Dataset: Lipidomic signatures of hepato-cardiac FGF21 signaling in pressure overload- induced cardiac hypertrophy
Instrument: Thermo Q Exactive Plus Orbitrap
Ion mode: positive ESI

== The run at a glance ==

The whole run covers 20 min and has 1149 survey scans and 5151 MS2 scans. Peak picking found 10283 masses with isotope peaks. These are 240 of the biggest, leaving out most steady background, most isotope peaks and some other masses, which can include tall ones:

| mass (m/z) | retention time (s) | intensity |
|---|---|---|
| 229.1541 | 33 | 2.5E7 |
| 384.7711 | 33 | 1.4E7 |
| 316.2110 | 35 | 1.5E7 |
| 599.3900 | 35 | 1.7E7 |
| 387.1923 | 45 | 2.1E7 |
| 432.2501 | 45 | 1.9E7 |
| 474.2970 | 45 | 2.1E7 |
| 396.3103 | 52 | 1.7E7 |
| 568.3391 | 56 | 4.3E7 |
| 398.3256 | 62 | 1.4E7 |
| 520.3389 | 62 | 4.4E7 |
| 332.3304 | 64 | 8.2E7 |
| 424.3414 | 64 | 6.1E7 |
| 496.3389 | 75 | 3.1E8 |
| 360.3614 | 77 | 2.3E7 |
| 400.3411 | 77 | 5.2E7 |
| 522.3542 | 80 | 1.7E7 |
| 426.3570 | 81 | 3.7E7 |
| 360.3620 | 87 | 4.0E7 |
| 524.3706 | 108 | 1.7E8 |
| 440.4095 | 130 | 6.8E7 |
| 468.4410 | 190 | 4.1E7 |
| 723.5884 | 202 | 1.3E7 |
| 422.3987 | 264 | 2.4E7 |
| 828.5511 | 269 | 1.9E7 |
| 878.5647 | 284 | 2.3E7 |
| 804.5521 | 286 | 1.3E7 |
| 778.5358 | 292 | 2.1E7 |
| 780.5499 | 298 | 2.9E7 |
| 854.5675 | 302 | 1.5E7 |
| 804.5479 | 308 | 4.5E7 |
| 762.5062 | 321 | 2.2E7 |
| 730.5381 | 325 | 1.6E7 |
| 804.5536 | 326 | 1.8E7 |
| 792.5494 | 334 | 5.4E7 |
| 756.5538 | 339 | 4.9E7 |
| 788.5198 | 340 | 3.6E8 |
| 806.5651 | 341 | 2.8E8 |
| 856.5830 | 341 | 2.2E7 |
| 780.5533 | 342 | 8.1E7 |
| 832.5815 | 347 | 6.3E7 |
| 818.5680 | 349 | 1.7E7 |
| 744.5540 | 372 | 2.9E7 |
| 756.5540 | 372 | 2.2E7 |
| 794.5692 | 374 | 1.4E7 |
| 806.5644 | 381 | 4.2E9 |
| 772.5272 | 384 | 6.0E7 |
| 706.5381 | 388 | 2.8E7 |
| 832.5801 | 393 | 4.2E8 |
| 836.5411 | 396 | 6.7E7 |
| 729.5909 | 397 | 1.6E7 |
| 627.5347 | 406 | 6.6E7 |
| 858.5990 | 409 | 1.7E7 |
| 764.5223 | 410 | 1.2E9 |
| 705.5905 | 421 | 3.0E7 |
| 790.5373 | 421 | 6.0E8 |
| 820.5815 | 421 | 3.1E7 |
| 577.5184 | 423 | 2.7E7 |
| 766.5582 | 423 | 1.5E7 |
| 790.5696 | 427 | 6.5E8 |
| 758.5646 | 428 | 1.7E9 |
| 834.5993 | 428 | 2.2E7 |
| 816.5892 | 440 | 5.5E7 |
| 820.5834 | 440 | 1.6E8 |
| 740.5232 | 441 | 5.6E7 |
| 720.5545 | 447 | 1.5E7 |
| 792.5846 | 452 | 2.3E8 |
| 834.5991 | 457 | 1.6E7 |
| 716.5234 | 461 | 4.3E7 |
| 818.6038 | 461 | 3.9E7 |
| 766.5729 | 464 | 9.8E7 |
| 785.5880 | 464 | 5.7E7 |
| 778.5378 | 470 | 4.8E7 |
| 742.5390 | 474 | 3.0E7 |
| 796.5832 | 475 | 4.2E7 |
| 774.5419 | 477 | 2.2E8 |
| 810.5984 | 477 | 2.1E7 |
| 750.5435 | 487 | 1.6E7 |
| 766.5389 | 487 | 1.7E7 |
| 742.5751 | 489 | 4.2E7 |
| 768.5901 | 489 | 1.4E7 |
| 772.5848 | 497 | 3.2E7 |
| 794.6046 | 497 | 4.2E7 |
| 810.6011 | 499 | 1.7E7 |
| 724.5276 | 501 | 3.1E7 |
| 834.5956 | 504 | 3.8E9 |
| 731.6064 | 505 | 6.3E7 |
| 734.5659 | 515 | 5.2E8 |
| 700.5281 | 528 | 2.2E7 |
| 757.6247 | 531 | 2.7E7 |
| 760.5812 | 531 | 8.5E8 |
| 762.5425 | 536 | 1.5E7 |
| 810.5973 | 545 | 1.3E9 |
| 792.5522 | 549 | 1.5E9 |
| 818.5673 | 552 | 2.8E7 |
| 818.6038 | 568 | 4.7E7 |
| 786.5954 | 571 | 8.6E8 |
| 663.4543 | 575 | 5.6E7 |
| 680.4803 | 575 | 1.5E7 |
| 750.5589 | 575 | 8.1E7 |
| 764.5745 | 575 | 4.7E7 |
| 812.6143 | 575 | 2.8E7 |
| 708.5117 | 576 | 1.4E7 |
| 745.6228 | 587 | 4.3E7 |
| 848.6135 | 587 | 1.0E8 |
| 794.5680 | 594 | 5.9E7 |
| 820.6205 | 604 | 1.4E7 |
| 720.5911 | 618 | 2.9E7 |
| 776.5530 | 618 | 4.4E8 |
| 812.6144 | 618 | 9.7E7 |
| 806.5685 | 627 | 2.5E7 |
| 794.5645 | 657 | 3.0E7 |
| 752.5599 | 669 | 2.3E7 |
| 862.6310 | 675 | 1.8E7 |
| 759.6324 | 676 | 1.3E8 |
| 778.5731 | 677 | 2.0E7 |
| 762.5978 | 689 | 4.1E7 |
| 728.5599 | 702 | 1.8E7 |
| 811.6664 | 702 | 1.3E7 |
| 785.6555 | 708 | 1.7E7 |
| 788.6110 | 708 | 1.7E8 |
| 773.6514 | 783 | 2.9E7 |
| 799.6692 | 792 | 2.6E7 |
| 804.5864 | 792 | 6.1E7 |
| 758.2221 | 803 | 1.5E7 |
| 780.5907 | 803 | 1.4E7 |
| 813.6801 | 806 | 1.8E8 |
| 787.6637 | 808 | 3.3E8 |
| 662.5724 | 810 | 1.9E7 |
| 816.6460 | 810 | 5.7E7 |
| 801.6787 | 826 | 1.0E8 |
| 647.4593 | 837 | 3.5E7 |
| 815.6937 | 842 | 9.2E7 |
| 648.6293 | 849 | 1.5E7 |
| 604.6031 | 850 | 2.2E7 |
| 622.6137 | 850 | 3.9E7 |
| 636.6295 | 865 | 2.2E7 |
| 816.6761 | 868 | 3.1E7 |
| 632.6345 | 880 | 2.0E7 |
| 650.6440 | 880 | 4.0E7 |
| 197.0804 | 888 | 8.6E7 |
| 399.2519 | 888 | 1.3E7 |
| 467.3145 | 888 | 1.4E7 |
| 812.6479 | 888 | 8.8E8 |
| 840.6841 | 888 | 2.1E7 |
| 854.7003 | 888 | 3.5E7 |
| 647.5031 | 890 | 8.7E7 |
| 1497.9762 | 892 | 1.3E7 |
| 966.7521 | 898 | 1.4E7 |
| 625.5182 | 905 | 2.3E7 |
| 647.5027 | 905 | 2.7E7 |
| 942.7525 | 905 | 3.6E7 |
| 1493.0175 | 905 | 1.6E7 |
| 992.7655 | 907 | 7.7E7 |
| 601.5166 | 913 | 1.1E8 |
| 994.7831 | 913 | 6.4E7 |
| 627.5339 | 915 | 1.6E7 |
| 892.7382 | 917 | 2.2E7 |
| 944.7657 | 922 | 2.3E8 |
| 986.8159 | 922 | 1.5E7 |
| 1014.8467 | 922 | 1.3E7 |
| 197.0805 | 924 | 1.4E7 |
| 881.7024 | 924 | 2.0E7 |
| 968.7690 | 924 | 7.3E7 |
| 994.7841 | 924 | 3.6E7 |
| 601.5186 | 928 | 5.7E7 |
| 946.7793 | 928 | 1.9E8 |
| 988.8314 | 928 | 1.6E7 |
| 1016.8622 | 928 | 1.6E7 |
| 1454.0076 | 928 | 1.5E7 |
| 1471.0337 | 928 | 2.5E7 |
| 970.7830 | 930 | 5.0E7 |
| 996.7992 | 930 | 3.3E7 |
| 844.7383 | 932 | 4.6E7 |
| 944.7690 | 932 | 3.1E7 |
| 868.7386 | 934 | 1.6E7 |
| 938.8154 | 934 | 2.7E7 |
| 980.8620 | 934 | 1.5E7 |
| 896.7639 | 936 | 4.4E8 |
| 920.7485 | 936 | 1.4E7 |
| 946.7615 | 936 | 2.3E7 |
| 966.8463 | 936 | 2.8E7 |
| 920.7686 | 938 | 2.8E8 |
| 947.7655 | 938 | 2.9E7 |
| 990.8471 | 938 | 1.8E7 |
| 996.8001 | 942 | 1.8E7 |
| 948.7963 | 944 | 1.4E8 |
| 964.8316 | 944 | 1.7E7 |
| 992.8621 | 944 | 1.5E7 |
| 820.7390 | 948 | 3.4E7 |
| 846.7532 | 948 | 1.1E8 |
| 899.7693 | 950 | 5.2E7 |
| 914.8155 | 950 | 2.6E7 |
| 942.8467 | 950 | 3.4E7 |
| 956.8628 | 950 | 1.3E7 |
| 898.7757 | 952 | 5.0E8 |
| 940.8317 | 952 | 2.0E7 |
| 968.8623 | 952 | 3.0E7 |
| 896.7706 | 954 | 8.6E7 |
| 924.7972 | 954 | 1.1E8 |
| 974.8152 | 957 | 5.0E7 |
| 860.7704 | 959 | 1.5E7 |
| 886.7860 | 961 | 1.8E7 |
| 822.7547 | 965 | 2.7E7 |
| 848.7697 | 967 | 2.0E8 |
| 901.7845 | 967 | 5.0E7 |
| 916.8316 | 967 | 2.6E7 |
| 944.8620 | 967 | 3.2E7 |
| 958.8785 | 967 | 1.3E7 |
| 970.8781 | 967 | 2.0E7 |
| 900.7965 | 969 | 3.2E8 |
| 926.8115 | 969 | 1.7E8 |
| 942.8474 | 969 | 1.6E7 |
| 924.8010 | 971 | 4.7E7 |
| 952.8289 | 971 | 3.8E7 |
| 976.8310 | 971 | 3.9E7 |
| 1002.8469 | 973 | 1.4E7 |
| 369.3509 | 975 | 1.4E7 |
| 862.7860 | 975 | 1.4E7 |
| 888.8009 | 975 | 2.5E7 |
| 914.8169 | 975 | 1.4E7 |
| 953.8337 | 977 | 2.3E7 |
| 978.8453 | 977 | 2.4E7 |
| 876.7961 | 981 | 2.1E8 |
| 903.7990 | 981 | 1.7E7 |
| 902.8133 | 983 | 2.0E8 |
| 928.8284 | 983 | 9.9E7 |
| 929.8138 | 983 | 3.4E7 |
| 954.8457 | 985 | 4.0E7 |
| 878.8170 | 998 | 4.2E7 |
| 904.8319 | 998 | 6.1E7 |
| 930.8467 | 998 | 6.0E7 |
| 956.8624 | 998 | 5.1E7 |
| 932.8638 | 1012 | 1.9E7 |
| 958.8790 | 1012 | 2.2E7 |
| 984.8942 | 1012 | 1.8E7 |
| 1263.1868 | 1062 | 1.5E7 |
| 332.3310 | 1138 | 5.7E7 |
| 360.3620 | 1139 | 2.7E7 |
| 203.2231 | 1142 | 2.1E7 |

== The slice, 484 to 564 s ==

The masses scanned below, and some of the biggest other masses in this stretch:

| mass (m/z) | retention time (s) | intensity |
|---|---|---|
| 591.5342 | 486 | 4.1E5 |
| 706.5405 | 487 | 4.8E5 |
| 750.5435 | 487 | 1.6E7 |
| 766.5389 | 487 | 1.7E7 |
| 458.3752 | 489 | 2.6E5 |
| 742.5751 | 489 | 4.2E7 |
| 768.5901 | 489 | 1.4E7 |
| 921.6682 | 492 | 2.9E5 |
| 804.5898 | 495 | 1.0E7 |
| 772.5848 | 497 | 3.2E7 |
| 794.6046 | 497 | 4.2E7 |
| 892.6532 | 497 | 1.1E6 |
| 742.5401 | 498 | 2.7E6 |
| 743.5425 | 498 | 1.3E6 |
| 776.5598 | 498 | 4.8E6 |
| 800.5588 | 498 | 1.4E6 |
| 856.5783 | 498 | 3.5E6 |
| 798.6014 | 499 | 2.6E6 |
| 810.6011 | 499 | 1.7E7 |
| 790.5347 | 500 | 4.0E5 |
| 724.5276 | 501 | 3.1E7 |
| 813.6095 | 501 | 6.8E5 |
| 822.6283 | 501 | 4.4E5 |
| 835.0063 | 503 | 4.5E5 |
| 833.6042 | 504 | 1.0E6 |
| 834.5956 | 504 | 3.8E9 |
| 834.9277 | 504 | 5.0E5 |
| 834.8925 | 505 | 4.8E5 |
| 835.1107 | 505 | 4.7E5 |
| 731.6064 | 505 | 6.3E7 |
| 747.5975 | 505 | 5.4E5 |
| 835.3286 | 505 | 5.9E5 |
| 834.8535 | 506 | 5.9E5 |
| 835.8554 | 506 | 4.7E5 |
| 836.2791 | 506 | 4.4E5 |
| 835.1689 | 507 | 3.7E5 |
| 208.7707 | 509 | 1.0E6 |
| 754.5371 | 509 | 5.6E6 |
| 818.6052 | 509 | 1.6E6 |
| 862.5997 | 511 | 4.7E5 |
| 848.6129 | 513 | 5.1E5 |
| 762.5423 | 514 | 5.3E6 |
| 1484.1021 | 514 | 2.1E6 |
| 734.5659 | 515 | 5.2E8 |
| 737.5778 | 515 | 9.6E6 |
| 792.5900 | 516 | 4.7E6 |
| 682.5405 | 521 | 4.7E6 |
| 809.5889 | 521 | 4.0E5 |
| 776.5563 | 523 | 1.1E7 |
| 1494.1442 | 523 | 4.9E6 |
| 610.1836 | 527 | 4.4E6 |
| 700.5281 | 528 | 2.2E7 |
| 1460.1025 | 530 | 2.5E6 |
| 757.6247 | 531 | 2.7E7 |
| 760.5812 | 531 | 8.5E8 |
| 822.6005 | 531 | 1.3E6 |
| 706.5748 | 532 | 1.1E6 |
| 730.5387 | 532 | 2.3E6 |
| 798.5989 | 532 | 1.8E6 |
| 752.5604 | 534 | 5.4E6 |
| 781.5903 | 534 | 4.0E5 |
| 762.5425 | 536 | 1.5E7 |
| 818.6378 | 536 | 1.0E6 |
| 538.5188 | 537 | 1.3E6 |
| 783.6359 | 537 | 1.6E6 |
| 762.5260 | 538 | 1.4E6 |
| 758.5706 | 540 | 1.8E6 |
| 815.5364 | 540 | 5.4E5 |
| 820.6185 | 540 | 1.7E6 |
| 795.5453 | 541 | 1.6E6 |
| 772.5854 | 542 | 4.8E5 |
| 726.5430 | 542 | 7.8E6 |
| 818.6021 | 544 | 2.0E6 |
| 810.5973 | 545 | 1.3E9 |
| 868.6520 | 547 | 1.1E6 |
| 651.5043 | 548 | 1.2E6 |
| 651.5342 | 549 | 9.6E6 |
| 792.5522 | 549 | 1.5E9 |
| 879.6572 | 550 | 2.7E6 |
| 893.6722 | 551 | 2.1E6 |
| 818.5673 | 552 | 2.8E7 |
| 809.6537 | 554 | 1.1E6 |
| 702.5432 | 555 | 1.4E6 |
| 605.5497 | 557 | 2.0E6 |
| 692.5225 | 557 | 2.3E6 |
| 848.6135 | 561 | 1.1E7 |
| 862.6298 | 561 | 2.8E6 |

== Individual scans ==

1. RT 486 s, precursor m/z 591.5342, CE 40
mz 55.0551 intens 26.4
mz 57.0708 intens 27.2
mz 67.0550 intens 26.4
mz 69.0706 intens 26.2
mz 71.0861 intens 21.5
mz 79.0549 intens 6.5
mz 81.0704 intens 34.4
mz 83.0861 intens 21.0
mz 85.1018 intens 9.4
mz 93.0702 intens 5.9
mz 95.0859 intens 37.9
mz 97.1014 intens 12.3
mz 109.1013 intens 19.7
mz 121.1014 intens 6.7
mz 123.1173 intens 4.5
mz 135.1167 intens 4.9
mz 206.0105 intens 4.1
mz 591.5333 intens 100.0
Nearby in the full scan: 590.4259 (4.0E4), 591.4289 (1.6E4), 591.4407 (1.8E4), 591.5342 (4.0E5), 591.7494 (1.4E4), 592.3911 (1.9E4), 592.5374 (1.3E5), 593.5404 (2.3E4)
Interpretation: Ion C38H71O4+, likely [M+H-H2O]+ of C38H72O5; structure open. Likely class: Glycerolipids.
Fragment ions: 55.0551 = C4H7+; 57.0708 = C4H9+; 67.0550 = C5H7+; 69.0706 = C5H9+; 71.0861 = C5H11+; 79.0549 = C6H7+; 81.0704 = C6H9+; 83.0861 = C6H11+; 85.1018 = C6H13+; 93.0702 = C7H9+; 95.0859 = C7H11+; 97.1014 = C7H13+; 109.1013 = C8H13+; 121.1014 = C9H13+; 123.1173 = C9H15+; 135.1167 = C10H15+; 591.5333 = precursor

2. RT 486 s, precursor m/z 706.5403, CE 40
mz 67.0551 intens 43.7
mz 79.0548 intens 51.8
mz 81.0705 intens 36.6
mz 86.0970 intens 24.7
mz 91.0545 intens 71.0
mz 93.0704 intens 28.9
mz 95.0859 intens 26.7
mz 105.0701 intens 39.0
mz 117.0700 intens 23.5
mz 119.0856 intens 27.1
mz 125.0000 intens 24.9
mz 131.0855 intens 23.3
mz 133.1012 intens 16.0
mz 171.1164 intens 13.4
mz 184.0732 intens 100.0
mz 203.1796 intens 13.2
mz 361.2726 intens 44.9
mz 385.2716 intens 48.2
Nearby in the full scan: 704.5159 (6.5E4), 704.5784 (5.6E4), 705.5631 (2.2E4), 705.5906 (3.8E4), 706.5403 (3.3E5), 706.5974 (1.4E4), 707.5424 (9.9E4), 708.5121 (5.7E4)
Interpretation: PC 30:0, C38H76NO8P, [M+H]+; phosphatidylcholine by its class-specific fragments.
Fragment ions: 67.0551 = C5H7+; 79.0548 = C6H7+; 81.0705 = C6H9+; 86.0970 = C5H12N+; 91.0545 = C7H7+; 93.0704 = C7H9+; 95.0859 = C7H11+; 105.0701 = C8H9+; 117.0700 = C9H9+; 119.0856 = C9H11+; 125.0000 = C2H6O4P+; 131.0855 = C10H11+; 133.1012 = C10H13+; 171.1164 = C13H15+; 184.0732 = C5H15NO4P+; 203.1796 = C15H23+; 361.2726 = C23H37O3+; 385.2716 = C18H42O6P+

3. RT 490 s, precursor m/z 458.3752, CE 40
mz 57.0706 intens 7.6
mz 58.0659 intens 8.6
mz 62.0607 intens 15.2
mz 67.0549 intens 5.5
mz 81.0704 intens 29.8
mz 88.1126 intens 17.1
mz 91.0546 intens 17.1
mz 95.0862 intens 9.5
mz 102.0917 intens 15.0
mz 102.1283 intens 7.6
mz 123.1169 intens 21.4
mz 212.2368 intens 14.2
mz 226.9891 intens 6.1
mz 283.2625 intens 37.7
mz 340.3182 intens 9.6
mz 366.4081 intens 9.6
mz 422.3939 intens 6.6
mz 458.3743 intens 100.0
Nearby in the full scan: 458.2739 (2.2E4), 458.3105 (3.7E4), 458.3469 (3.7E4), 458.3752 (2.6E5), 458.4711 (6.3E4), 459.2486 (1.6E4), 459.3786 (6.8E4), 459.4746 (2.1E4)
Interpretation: By mass alone: 123.1169 C9H15+, 102.1283 C6H16N+, 95.0862 C7H11+, 91.0546 C7H7+, 88.1126 C5H14N+, 81.0704 C6H9+, 67.0549 C5H7+, 62.0607 C2H8NO+, 58.0659 C3H8N+, 57.0706 C4H9+. Often a marker: 91.0546 (benzyl or tropylium); isomers are possible. Candidate ion formulas, none certain: C26H53NO3P+ 0.19; C28H48N3O2+ 0.11; C27H53ClNO2+ 0.09. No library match.

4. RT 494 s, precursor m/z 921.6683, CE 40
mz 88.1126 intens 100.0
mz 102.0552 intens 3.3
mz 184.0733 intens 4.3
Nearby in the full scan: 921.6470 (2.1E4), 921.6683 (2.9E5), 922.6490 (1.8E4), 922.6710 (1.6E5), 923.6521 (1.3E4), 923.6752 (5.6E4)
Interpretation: Tentatively the lipid PC 44:7;O (C52H90NO9P, [M+NH4]+).
Fragment ions: 88.1126 = C5H14N+; 184.0733 = C5H15NO4P+

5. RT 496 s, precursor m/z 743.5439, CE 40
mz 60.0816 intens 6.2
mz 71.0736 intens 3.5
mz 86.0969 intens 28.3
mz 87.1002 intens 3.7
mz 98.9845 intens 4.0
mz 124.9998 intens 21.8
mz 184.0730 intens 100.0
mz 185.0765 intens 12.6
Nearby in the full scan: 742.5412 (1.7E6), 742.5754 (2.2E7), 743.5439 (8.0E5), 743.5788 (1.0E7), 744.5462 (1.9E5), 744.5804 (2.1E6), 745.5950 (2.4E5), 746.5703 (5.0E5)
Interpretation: Likely the lipid PE 36:3 (C41H76NO8P, [M+H]+). The selected precursor is its M+1 isotope peak. The spectrum may be mixed.

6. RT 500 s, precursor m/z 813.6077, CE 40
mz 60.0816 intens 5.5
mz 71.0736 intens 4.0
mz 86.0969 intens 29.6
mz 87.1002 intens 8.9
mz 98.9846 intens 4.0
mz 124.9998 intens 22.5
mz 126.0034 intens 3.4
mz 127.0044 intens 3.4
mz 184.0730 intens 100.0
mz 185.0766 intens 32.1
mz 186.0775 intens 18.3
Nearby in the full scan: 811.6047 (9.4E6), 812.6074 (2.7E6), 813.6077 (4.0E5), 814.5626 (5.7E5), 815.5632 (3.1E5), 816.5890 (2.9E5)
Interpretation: Best ion formula, uncertain: C45H86N2O8P+.
Fragment ions: 60.0816 = C3H10N+; 86.0969 = C5H12N+; 98.9846 = H4O4P+; 124.9998 = C2H6O4P+; 184.0730 = C5H15NO4P+

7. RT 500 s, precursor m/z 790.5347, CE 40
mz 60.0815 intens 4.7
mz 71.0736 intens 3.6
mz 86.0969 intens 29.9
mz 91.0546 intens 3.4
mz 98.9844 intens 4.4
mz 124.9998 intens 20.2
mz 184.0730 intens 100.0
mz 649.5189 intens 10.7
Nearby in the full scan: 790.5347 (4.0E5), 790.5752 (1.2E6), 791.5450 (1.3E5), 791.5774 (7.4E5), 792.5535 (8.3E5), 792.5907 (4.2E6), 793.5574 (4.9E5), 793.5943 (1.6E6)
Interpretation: Best ion formula, uncertain: C45H77NO8P+. Likely class: Glycerophospholipids. The spectrum may be mixed.
Fragment ions: 60.0815 = C3H10N+; 86.0969 = C5H12N+; 98.9844 = H4O4P+; 124.9998 = C2H6O4P+; 184.0730 = C5H15NO4P+

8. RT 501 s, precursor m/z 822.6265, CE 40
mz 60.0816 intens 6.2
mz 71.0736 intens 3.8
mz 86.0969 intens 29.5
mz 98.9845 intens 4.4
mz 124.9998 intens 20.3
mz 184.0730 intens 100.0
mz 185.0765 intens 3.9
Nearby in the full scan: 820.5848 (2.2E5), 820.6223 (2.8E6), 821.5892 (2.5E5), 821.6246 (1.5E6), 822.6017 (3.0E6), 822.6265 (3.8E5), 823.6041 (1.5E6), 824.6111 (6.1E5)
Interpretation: Tentatively the lipid PC O-40:6 (C48H86NO7P, [M+H]+). The selected precursor is its M+2 isotope peak. The spectrum may be mixed.

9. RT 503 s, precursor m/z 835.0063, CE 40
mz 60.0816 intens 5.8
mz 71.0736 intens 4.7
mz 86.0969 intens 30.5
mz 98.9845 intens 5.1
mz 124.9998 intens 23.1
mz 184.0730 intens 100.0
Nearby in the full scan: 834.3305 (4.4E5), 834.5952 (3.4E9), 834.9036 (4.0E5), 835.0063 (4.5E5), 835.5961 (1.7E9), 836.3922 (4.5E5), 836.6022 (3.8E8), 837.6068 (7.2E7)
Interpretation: By mass alone: 86.0969 C5H12N+, 60.0816 C3H10N+. No confident formula. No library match. The spectrum may be mixed.

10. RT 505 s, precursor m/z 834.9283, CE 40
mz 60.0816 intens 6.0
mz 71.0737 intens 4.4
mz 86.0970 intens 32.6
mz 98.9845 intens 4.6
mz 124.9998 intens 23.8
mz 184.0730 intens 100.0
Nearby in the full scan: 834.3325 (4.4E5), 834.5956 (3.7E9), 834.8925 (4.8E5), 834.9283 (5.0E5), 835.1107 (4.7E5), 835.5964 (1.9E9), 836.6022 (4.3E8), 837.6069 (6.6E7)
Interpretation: By mass alone: 86.0970 C5H12N+, 60.0816 C3H10N+. No confident formula. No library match. The spectrum may be mixed.

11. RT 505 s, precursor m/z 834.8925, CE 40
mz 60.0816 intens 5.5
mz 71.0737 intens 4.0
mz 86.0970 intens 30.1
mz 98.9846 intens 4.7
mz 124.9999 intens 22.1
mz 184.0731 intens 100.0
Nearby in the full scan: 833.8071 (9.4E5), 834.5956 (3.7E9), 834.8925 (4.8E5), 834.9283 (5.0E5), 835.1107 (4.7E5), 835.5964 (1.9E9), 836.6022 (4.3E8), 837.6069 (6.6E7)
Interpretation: By mass alone: 86.0970 C5H12N+, 60.0816 C3H10N+. No confident formula. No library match. The spectrum may be mixed.

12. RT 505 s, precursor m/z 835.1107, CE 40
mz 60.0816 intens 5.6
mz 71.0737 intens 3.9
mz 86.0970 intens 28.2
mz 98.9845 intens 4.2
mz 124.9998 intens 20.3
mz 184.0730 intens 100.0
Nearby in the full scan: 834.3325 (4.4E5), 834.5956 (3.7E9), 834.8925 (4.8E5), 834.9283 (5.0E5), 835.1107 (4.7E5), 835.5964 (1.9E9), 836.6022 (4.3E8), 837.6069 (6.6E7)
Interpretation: By mass alone: 86.0970 C5H12N+, 60.0816 C3H10N+. No confident formula. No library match. The spectrum may be mixed.

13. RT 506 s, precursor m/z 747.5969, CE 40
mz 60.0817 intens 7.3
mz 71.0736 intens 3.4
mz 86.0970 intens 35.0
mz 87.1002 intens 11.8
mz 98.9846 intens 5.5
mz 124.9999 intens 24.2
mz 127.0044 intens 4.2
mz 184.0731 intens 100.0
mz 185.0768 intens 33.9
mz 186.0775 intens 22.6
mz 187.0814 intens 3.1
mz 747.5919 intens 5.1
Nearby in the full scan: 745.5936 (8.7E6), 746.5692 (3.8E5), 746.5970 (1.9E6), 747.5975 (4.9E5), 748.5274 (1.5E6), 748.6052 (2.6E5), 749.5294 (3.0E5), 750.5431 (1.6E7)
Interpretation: By mass alone: 86.0970 C5H12N+, 60.0817 C3H10N+. No confident formula. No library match.

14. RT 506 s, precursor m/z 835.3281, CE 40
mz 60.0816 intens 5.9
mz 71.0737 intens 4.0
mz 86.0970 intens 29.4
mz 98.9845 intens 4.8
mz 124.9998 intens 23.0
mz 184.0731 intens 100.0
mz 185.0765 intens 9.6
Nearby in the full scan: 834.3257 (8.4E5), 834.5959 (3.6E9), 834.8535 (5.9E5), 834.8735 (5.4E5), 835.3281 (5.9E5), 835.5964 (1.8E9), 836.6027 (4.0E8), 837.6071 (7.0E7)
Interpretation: By mass alone: 86.0970 C5H12N+, 60.0816 C3H10N+. No confident formula. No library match. The spectrum may be mixed.

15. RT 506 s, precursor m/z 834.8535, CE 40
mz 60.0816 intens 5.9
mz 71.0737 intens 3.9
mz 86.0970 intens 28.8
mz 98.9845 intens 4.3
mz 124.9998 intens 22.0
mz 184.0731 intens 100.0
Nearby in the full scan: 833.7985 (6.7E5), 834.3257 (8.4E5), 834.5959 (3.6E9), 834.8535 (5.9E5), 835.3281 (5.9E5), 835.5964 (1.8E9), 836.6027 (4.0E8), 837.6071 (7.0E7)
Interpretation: By mass alone: 86.0970 C5H12N+, 60.0816 C3H10N+. No confident formula. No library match. The spectrum may be mixed.

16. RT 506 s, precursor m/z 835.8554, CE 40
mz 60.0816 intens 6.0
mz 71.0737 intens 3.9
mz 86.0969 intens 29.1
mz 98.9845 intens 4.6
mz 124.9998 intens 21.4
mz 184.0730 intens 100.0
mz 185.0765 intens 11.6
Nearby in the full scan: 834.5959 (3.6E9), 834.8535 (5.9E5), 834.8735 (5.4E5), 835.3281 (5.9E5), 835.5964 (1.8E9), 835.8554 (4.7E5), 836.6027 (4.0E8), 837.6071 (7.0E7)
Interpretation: By mass alone: 86.0969 C5H12N+, 60.0816 C3H10N+. No confident formula. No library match. The spectrum may be mixed.

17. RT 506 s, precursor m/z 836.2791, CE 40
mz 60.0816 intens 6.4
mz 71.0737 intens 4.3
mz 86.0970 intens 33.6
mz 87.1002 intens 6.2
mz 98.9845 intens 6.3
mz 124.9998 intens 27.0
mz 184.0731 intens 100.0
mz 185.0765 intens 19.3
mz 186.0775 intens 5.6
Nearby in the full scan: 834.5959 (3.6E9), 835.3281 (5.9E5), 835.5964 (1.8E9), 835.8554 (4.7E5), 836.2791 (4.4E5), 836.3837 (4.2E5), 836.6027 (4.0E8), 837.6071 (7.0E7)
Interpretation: By mass alone: 86.0970 C5H12N+, 60.0816 C3H10N+. No confident formula. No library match. The spectrum may be mixed.

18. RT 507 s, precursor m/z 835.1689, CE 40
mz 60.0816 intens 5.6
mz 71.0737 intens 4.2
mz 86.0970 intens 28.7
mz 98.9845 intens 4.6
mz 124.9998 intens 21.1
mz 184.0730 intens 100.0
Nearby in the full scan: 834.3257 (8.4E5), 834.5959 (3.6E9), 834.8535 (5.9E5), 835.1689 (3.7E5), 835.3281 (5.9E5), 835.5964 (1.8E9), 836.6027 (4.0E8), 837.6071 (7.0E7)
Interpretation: By mass alone: 86.0970 C5H12N+, 60.0816 C3H10N+. No confident formula. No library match. The spectrum may be mixed.

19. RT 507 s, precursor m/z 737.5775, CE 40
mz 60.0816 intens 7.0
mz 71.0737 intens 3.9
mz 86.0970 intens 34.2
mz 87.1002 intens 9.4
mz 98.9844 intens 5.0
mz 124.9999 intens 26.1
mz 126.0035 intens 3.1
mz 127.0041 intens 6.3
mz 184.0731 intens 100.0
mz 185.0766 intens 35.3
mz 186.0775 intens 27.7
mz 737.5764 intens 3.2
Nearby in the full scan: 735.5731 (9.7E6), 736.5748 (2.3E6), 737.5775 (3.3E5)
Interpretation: By mass alone: 86.0970 C5H12N+, 60.0816 C3H10N+. Candidate ion formulas, none certain: C39H82N2O8P+ 0.22. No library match.

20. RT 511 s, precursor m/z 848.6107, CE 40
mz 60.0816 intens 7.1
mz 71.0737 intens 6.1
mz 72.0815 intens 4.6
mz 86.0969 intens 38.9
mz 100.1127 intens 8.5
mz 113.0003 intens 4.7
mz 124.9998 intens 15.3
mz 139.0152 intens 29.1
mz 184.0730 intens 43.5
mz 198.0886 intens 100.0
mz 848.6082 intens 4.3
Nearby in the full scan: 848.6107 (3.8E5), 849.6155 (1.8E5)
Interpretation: Ion C49H87NO8P+, likely [M+H]+ of C49H86NO8P; structure open. Likely class: Glycerophospholipids. A better scan would help confirm this.
Fragment ions: 60.0816 = C3H10N+; 72.0815 = C4H10N+; 86.0969 = C5H12N+; 100.1127 = C6H14N+; 113.0003 = CH6O4P+; 124.9998 = C2H6O4P+; 139.0152 = C3H8O4P+; 184.0730 = C5H15NO4P+; 198.0886 = C6H17NO4P+

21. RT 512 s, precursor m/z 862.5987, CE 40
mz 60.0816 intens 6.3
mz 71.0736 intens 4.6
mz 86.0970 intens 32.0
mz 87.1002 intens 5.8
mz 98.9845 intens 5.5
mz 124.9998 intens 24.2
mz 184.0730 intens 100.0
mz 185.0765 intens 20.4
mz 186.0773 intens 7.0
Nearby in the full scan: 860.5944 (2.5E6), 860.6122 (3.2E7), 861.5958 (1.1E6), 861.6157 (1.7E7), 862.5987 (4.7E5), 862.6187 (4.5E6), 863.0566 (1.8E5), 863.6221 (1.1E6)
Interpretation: By mass alone: 86.0970 C5H12N+, 60.0816 C3H10N+. No confident formula. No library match. The spectrum may be mixed.

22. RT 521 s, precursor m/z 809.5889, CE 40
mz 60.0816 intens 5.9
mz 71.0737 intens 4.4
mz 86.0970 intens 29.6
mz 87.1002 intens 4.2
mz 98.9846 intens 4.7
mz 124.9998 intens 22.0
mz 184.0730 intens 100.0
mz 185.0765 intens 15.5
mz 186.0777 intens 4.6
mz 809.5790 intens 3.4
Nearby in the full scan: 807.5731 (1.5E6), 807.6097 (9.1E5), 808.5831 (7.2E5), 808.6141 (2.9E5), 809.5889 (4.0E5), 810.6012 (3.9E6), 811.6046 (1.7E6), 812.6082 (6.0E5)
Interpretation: Best ion formula, uncertain: C44H84NNaO8P+. The selected precursor is its M+1 isotope peak.

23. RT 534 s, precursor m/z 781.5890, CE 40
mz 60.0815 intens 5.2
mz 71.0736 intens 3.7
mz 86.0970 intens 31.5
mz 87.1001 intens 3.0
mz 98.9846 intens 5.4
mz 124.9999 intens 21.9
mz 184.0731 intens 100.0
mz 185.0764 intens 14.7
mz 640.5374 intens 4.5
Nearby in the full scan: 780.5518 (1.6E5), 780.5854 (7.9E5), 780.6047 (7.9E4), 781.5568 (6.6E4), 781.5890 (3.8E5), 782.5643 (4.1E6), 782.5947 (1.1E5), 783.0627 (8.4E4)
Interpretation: Best ion formula, uncertain: C45H83NO7P+.

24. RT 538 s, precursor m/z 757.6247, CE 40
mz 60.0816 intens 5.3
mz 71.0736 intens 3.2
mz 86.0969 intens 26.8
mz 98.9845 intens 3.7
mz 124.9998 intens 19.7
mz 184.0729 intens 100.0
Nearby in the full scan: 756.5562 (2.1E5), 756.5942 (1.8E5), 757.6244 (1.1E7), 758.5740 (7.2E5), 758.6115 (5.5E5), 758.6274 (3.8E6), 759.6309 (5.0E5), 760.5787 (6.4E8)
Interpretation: sphingomyelin; SM 38:2;O2; C43H85N2O6P; [M+H]+.
Fragment ions: 60.0816 = C3H10N+; 86.0969 = C5H12N+; 124.9998 = C2H6O4P+; 184.0729 = C5H15NO4P+

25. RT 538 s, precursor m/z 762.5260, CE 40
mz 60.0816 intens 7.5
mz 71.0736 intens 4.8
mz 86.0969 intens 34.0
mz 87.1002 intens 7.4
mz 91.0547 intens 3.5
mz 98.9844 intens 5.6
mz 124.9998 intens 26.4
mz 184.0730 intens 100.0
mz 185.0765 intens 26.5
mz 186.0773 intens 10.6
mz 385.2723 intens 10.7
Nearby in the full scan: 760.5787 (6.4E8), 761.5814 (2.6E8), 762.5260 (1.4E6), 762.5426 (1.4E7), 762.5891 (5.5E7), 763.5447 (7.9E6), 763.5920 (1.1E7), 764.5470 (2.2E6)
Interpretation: Ion C40H77NO10P+, likely [M+H]+ of C40H76NO10P; structure open. Likely class: Glycerophospholipids.
Fragment ions: 60.0816 = C3H10N+; 86.0969 = C5H12N+; 98.9844 = H4O4P+; 124.9998 = C2H6O4P+; 184.0730 = C5H15NO4P+; 385.2723 = C18H42O6P+

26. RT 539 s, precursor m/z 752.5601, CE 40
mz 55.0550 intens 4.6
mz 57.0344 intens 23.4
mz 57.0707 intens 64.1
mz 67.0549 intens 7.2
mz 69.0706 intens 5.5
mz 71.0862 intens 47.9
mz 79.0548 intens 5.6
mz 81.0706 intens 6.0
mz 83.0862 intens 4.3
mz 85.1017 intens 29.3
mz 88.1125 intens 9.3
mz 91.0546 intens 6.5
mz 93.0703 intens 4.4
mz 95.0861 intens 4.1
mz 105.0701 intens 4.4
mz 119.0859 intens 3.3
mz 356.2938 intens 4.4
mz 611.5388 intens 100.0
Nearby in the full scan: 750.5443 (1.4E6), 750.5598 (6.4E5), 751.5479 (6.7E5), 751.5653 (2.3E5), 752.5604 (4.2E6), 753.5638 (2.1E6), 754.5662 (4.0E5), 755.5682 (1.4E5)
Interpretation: Composition C43H79NO7P+; not identified further. Likely class: Glycerophospholipids.
Fragment ions: 55.0550 = C4H7+; 57.0344 = C3H5O+; 57.0707 = C4H9+; 67.0549 = C5H7+; 69.0706 = C5H9+; 71.0862 = C5H11+; 79.0548 = C6H7+; 81.0706 = C6H9+; 83.0862 = C6H11+; 85.1017 = C6H13+; 88.1125 = C5H14N+; 91.0546 = C7H7+; 93.0703 = C7H9+; 95.0861 = C7H11+; 105.0701 = C8H9+; 611.5388 = C41H71O3+

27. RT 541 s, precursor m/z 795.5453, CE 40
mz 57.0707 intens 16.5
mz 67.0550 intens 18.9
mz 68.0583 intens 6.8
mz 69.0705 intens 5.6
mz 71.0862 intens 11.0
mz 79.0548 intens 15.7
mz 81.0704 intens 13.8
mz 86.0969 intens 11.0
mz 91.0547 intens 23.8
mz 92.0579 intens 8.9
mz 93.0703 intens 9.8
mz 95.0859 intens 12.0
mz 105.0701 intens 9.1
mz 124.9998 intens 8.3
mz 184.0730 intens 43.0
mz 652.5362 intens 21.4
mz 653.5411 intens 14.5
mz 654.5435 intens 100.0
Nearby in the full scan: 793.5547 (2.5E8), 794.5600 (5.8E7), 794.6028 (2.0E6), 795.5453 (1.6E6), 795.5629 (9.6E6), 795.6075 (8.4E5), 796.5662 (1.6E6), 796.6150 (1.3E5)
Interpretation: By mass alone: 105.0701 C8H9+, 95.0859 C7H11+, 93.0703 C7H9+, 91.0547 C7H7+, 86.0969 C5H12N+, 81.0704 C6H9+, 79.0548 C6H7+, 71.0862 C5H11+, 69.0705 C5H9+, 67.0550 C5H7+, 57.0707 C4H9+. Often a marker: 91.0547 (benzyl or tropylium); isomers are possible. No confident formula. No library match. The spectrum may be mixed.

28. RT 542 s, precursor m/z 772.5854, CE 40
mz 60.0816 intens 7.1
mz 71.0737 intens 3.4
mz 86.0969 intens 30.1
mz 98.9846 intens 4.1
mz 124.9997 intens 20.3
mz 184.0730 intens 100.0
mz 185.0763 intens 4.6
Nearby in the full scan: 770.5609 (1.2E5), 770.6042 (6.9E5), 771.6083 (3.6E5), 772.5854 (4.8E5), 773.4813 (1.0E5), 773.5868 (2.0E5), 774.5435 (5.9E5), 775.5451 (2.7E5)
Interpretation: Composition C43H83NO8P+; not identified further. Likely class: Glycerophospholipids.
Fragment ions: 60.0816 = C3H10N+; 86.0969 = C5H12N+; 98.9846 = H4O4P+; 124.9997 = C2H6O4P+; 184.0730 = C5H15NO4P+

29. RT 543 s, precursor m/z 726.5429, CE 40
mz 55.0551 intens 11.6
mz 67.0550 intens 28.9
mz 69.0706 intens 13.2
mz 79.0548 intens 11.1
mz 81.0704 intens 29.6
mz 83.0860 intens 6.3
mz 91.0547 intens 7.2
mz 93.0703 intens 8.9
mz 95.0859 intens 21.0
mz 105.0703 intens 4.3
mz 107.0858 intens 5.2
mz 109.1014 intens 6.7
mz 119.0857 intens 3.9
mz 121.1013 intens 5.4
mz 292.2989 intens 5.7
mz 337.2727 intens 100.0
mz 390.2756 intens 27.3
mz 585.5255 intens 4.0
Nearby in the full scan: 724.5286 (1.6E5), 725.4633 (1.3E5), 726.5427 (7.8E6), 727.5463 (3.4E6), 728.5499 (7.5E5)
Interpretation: Composition C41H77NO7P+; not identified further. Likely class: Glycerophospholipids.
Fragment ions: 55.0551 = C4H7+; 67.0550 = C5H7+; 69.0706 = C5H9+; 79.0548 = C6H7+; 81.0704 = C6H9+; 83.0860 = C6H11+; 91.0547 = C7H7+; 93.0703 = C7H9+; 95.0859 = C7H11+; 105.0703 = C8H9+; 107.0858 = C8H11+; 109.1014 = C8H13+; 121.1013 = C9H13+; 337.2727 = C21H37O3+; 390.2756 = C20H41NO4P+

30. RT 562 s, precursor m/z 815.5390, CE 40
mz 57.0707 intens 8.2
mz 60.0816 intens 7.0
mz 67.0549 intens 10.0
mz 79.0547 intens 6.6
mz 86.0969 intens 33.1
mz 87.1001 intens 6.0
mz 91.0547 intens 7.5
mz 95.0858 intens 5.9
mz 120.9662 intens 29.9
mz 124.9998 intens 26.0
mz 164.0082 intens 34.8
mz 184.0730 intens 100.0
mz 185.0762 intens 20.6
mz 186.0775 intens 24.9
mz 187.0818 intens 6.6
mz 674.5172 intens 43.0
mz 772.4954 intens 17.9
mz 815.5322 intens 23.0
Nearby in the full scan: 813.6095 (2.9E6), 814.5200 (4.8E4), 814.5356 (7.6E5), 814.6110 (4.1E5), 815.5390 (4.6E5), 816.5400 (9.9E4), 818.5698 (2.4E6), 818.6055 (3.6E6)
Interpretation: By mass alone: 95.0858 C7H11+, 91.0547 C7H7+, 86.0969 C5H12N+, 79.0547 C6H7+, 67.0549 C5H7+, 60.0816 C3H10N+, 57.0707 C4H9+. No confident formula. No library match.

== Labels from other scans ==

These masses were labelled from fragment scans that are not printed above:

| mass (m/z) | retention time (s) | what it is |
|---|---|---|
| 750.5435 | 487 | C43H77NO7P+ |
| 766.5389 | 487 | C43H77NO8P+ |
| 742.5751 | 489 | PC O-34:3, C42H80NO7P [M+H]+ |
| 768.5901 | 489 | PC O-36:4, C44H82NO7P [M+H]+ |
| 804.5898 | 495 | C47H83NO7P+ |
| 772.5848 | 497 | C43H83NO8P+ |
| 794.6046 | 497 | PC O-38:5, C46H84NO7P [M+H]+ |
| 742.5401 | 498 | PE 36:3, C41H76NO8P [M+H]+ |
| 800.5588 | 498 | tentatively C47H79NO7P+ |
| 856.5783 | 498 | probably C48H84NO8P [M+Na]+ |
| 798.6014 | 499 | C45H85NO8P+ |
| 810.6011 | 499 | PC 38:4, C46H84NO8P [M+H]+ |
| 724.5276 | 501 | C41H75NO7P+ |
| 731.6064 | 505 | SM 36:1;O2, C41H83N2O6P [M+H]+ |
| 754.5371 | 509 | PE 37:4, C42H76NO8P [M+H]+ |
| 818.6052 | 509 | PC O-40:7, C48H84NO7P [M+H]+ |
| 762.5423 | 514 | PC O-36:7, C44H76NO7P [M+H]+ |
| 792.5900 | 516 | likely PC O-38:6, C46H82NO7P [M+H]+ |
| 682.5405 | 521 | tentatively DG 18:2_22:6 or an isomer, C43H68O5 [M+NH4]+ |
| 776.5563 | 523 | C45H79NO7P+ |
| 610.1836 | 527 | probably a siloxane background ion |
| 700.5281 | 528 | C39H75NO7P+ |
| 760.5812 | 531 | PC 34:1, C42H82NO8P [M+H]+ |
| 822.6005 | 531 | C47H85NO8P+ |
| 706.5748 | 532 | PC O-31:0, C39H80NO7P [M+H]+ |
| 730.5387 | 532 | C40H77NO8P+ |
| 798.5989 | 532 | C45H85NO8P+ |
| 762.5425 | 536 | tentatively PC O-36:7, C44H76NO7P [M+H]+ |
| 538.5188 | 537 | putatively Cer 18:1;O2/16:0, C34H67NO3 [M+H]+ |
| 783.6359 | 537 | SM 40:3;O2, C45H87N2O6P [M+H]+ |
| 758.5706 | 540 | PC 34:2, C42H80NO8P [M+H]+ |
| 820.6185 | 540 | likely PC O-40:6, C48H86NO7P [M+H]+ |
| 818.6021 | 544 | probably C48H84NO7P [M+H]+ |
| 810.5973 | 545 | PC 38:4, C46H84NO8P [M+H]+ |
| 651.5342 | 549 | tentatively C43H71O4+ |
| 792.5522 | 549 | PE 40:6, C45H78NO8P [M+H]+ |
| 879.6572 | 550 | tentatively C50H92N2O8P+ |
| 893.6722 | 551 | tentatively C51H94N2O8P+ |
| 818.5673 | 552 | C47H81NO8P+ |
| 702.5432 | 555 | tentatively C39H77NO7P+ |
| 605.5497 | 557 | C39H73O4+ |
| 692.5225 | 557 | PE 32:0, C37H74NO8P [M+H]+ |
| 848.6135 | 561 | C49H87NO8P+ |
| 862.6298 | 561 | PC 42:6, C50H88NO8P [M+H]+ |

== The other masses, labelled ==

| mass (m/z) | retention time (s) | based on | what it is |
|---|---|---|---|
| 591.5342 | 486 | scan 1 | probably C38H72O5 [M+H-H2O]+ |
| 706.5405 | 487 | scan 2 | PC 30:0, C38H76NO8P [M+H]+ |
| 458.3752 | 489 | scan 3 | unknown |
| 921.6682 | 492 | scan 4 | tentatively PC 44:7;O, C52H90NO9P [M+NH4]+ |
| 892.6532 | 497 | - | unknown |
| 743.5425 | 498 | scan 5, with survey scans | probably an isotope peak of 742.5401 |
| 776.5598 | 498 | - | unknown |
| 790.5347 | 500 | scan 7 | tentatively C45H77NO8P+ (the spectrum may be mixed) |
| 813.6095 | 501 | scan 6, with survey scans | probably an isotope peak of 810.6011, and not the ion that its scan alone suggests |
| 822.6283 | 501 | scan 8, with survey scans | probably an isotope peak of 820.6219 |
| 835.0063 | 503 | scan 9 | unknown |
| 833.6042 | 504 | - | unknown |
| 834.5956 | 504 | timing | probably [M+H]+ of the molecule that gives 856.5783 (C48H84NO8P) |
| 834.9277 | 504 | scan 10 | unknown |
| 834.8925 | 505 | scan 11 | unknown |
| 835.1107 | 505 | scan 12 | unknown |
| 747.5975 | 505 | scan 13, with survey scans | probably an isotope peak of 744.5895 |
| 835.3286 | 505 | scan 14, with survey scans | probably an isotope peak of 834.3285 |
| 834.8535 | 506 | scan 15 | unknown |
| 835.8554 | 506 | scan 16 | unknown |
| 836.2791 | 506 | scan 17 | unknown |
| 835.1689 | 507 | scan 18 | unknown |
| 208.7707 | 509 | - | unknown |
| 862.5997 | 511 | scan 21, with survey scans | probably an isotope peak of 860.5944 |
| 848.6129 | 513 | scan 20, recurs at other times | probably C49H86NO8P [M+H]+ (perhaps background, or a peak's tail) |
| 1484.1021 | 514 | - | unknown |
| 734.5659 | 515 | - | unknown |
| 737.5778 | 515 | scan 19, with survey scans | probably an isotope peak of 734.5659 |
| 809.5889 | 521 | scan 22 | perhaps an isotope peak of C44H84NNaO8P+ |
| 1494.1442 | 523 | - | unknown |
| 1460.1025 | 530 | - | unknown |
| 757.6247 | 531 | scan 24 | SM 38:2;O2, C43H85N2O6P [M+H]+ |
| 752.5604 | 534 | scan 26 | C43H79NO7P+ |
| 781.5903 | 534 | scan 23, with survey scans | probably an isotope peak of 780.5872 |
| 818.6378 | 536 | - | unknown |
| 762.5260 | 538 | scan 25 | probably C40H76NO10P [M+H]+ |
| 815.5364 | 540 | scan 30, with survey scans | probably an isotope peak of 814.5328 |
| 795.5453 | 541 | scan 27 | unknown |
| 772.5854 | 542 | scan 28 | C43H83NO8P+ |
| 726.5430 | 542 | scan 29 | C41H77NO7P+ |
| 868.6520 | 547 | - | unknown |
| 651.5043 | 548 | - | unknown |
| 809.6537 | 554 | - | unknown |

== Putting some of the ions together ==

- At 498 s, 2 masses probably come from one molecule, C48H84NO8P: 856.5783 [M+Na]+ and 834.5956 [M+H]+.